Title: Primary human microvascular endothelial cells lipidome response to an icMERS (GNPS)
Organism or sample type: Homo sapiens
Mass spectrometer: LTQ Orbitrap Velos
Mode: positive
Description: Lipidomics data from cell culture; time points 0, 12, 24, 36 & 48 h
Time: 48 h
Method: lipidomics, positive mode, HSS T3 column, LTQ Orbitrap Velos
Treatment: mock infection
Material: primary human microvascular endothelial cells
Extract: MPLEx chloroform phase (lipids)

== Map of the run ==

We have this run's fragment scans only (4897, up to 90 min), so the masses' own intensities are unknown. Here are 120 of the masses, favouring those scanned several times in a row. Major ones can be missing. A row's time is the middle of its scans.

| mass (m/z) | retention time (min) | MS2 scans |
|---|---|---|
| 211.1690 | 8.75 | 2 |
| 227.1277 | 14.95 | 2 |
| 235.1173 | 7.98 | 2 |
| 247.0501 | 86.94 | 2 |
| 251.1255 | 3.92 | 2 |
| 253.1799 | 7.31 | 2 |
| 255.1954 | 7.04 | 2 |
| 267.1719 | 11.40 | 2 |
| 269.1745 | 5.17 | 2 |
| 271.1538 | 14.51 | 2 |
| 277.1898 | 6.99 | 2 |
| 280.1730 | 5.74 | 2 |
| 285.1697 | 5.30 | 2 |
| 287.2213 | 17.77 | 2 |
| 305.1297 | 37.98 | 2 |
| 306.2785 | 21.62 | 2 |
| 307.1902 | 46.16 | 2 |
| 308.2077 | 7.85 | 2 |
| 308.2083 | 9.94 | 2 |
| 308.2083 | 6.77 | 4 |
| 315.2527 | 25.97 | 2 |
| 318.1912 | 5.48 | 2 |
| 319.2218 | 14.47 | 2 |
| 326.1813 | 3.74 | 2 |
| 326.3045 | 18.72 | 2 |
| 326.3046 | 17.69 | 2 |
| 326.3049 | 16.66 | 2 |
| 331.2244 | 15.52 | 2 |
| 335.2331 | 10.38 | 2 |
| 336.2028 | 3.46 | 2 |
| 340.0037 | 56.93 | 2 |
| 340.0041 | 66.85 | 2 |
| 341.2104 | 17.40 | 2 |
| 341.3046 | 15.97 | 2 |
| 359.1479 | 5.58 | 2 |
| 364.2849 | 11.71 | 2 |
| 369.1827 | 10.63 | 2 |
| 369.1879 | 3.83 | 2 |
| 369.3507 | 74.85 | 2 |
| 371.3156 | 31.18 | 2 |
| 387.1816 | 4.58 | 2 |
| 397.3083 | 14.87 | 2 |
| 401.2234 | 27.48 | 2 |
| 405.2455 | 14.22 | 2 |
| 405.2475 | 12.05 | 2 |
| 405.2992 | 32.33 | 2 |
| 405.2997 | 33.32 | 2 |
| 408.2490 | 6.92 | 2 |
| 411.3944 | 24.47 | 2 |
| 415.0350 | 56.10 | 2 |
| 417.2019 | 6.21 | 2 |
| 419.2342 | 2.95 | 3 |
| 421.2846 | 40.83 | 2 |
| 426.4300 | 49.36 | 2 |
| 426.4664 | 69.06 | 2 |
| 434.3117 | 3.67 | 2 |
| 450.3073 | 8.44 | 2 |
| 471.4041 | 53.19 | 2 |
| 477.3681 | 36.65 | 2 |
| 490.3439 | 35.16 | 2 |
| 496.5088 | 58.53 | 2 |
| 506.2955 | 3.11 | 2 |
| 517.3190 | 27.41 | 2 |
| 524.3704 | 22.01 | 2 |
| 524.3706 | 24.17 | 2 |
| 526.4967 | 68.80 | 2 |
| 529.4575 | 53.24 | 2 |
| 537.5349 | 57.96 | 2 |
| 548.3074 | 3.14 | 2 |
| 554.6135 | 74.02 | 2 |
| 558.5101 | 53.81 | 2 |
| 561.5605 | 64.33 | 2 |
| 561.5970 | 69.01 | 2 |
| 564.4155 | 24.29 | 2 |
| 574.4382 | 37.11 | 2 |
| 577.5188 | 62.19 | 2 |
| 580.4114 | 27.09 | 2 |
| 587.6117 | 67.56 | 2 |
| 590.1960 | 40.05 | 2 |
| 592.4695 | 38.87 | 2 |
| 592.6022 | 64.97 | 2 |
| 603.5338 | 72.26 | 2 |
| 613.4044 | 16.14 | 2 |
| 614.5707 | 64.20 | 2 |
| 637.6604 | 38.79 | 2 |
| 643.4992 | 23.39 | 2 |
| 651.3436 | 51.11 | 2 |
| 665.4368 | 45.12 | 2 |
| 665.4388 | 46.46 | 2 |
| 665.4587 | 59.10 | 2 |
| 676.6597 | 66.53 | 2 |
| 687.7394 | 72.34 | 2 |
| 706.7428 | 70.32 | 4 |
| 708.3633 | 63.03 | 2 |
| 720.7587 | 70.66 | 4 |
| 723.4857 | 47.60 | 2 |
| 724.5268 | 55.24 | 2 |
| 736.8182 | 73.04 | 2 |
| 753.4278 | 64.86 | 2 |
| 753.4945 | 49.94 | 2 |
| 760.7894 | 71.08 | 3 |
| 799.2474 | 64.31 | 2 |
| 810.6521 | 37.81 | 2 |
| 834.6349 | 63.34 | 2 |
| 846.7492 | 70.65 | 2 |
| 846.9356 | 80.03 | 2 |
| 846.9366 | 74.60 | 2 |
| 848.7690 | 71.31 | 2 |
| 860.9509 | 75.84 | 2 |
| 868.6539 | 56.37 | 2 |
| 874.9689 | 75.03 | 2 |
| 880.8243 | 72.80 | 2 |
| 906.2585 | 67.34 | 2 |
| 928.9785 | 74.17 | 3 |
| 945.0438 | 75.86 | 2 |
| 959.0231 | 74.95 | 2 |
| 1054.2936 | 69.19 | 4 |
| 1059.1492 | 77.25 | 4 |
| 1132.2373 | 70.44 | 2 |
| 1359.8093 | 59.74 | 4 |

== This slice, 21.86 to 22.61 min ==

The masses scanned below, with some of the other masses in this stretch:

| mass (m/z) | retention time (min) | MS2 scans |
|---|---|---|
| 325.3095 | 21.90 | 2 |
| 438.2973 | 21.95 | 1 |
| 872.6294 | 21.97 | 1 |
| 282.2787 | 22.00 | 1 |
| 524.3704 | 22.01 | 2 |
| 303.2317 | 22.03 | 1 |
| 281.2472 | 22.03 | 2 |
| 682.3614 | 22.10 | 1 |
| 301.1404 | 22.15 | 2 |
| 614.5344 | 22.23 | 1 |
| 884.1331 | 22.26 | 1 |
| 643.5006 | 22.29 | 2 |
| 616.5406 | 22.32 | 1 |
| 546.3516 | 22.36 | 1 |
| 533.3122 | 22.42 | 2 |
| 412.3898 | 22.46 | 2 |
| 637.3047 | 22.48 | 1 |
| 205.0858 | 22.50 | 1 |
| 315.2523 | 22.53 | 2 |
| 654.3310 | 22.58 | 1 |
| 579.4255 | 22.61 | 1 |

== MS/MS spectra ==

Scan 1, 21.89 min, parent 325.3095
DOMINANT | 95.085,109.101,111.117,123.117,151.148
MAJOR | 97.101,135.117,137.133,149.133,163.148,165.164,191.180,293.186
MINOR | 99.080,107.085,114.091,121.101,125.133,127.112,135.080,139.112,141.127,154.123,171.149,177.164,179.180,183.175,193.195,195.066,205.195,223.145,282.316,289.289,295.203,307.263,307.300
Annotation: Likely formula C21H40O2 ([M+H]+, ion C21H41O2+).
Annotated peaks:
  m/z 95.085 C7H11+
  m/z 97.101 C7H13+
  m/z 99.080 C6H11O+
  m/z 107.085 C8H11+
  m/z 109.101 C8H13+
  m/z 111.117 C8H15+
  m/z 121.101 C9H13+
  m/z 123.117 C9H15+
  m/z 125.133 C9H17+
  m/z 127.112 C8H15O+
  m/z 135.117 C10H15+
  m/z 137.133 C10H17+
  m/z 139.112 C9H15O+
  m/z 141.127 C9H17O+
  m/z 149.133 C11H17+
  m/z 151.148 C11H19+
  m/z 163.148 C12H19+
  m/z 165.164 C12H21+
  m/z 177.164 C13H21+
  m/z 179.180 C13H23+
  m/z 183.175 C12H23O+
  m/z 193.195 C14H25+
  m/z 289.289 C21H37+
  m/z 307.300 C21H39O+

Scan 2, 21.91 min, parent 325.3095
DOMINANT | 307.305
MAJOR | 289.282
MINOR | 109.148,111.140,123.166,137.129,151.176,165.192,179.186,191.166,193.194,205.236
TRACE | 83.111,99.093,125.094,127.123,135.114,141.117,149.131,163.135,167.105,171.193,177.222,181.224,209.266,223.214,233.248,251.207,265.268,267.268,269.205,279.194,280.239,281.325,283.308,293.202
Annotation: Composition C21H41O2+; not identified further. This scan alone may not settle the call. Much of the strong signal is not assigned to this ion.

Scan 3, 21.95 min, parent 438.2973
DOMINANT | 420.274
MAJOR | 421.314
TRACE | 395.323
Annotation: Composition C21H45NO6P+; not identified further. This scan alone may not settle the call. Much of the strong signal is not assigned to this ion.

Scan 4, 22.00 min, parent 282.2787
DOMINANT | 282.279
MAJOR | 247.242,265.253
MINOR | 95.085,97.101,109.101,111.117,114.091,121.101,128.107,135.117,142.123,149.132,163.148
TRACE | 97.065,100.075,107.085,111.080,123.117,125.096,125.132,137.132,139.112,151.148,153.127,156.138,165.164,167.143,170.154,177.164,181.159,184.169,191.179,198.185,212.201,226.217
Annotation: Tentatively the lipid FA 18:1 amide (C18H35NO, [M+H]+).
Annotated peaks:
  m/z 95.085 C7H11+
  m/z 97.065 C6H9O+
  m/z 97.101 C7H13+
  m/z 100.075 C5H10NO+
  m/z 107.085 C8H11+
  m/z 109.101 C8H13+
  m/z 111.080 C7H11O+
  m/z 111.117 C8H15+
  m/z 114.091 C6H12NO+
  m/z 121.101 C9H13+
  m/z 123.117 C9H15+
  m/z 125.096 C8H13O+
  m/z 125.132 C9H17+
  m/z 128.107 C7H14NO+
  m/z 135.117 C10H15+
  m/z 137.132 C10H17+
  m/z 139.112 C9H15O+
  m/z 142.123 C8H16NO+
  m/z 149.132 C11H17+
  m/z 151.148 C11H19+
  m/z 153.127 C10H17O+
  m/z 156.138 C9H18NO+
  m/z 165.164 C12H21+
  m/z 167.143 C11H19O+
  m/z 170.154 C10H20NO+
  m/z 181.159 C12H21O+
  m/z 184.169 C11H22NO+
  m/z 198.185 C12H24NO+
  m/z 212.201 C13H26NO+
  m/z 226.217 C14H28NO+
  m/z 247.242 C18H31+
  m/z 265.253 C18H33O+
  m/z 282.279 C18H36NO+ precursor

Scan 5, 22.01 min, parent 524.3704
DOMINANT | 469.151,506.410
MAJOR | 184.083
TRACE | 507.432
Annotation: Composition C26H55NO7P+; not identified further. Much of the strong signal is not assigned to this ion.

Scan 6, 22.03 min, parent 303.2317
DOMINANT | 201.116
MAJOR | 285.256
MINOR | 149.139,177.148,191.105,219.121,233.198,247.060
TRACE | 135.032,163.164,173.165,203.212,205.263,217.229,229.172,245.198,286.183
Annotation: Tentative composition C20H31O2+. This scan alone may not settle the call. Much of the strong signal is not assigned to this ion.

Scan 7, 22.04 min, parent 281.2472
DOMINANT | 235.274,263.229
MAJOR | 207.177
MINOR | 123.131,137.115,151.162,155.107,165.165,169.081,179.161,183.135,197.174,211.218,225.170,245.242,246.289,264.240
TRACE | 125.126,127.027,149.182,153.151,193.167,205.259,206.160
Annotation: Composition C18H33O2+; not identified further. This scan alone may not settle the call. Much of the strong signal is not assigned to this ion.

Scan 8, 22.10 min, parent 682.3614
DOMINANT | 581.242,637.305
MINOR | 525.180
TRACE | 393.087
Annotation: Mass differences fit C2H7N to 637.305. Ranked ion formulas (unconfirmed): C31H56NO15+, score 0.41.

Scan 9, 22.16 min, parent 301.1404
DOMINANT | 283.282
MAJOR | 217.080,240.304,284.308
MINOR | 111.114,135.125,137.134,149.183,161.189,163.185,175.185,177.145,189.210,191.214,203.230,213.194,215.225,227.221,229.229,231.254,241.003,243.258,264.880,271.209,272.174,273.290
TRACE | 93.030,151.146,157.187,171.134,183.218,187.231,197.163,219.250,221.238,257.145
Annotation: Tentative composition C16H22NaO4+. This scan alone may not settle the call. Much of the strong signal is not assigned to this ion.

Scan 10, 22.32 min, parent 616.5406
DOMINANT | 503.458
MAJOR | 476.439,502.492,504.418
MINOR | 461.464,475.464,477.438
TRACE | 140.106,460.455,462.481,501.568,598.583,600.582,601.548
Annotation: Likely inorganic or metal-containing ion. This scan alone may not settle the call.

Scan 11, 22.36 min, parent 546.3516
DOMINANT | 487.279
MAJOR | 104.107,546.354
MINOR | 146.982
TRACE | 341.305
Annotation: Probably LPC 18:0, C26H54NO7P, as [M+Na]+.
Annotated peaks:
  m/z 104.107 C5H14NO+
  m/z 146.982 C2H5NaO4P+
  m/z 487.279 C23H45NaO7P+
  m/z 546.354 C26H54NNaO7P+ precursor

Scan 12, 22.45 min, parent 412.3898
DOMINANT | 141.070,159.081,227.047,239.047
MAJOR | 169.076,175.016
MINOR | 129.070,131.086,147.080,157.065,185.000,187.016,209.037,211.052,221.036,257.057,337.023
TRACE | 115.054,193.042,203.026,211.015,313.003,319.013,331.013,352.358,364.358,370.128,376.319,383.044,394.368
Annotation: Small ions: 141.070 C11H9+, 131.086 C10H11+, 129.070 C10H9+.

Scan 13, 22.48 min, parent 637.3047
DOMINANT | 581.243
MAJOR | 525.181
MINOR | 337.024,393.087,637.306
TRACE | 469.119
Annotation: Mass differences fit C4H8 to 581.243. Ranked ion formulas (unconfirmed): C29H49O15+, score 0.61. If right, neutral C29H48O15, [M+H]+. Under C29H49O15+: assigned ions: 581.243 C25H41O15+, 525.181 C21H33O15+, 469.119 C17H25O15+, 393.087 C11H21O15+.

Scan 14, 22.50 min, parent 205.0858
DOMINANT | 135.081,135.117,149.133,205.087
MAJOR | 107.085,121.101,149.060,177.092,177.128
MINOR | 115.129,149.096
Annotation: Tentative composition C12H13O3+.
Annotated peaks:
  m/z 107.085 C8H11+
  m/z 121.101 C9H13+
  m/z 135.081 C9H11O+
  m/z 149.060 C9H9O2+
  m/z 149.096 C10H13O+
  m/z 177.092 C11H13O2+
  m/z 205.087 C12H13O3+ precursor

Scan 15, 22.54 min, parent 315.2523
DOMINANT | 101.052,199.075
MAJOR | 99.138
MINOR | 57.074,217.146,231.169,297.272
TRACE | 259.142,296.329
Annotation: Composition C18H35O4+; not identified further. This scan alone may not settle the call. Much of the strong signal is not assigned to this ion.

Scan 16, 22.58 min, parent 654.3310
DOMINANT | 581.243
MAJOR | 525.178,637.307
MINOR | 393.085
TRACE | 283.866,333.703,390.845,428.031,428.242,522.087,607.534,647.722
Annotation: Tentative composition C33H54NO8P2+.
Annotated peaks:
  m/z 393.085 C15H23O8P2+
  m/z 525.178 C25H35O8P2+
  m/z 581.243 C29H43O8P2+
  m/z 637.307 C33H51O8P2+
Ranked candidates for C33H50O8P2 [M+NH4]+:
  CC(C)(C)c1ccc(OP2(=O)OCC3(CO2)COP(=O)(Oc2ccc(C(C)(C)C)cc2C(C)(C)C)OC3)c(C(C)(C)C)c1: 0.33
  none of these: 0.67

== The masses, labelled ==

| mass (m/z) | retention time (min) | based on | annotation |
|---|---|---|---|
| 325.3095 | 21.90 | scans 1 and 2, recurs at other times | probably C21H40O2 [M+H]+ (perhaps background, or a peak's tail) |
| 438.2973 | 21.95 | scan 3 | probably C21H45NO6P+ (the spectrum may be mixed) |
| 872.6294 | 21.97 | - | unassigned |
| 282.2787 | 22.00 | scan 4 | tentatively FA 18:1 amide, C18H35NO [M+H]+, usually a lab contaminant |
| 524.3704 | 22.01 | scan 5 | probably C26H55NO7P+ (the spectrum may be mixed) |
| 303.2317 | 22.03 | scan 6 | tentatively C20H31O2+ (the spectrum may be mixed) |
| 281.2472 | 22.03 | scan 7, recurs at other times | probably C18H33O2+ (the spectrum may be mixed) (perhaps background, or a peak's tail) |
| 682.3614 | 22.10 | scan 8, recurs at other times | unassigned (perhaps background, or a peak's tail) |
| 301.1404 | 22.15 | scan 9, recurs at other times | tentatively C16H22NaO4+ (the spectrum may be mixed) (perhaps background, or a peak's tail) |
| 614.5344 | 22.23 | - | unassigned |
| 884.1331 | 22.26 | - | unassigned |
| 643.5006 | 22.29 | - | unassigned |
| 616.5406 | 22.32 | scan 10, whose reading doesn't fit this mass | unassigned |
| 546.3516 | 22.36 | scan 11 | likely LPC 18:0, C26H54NO7P [M+Na]+ |
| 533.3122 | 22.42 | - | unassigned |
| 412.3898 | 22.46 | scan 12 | unassigned |
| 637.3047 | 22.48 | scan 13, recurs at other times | unassigned (perhaps background, or a peak's tail) |
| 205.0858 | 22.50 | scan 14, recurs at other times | tentatively C12H13O3+ (perhaps background, or a peak's tail) |
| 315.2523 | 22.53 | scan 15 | probably C18H35O4+ (the spectrum may be mixed) |
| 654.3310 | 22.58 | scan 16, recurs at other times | tentatively C33H54NO8P2+ (perhaps background, or a peak's tail) |
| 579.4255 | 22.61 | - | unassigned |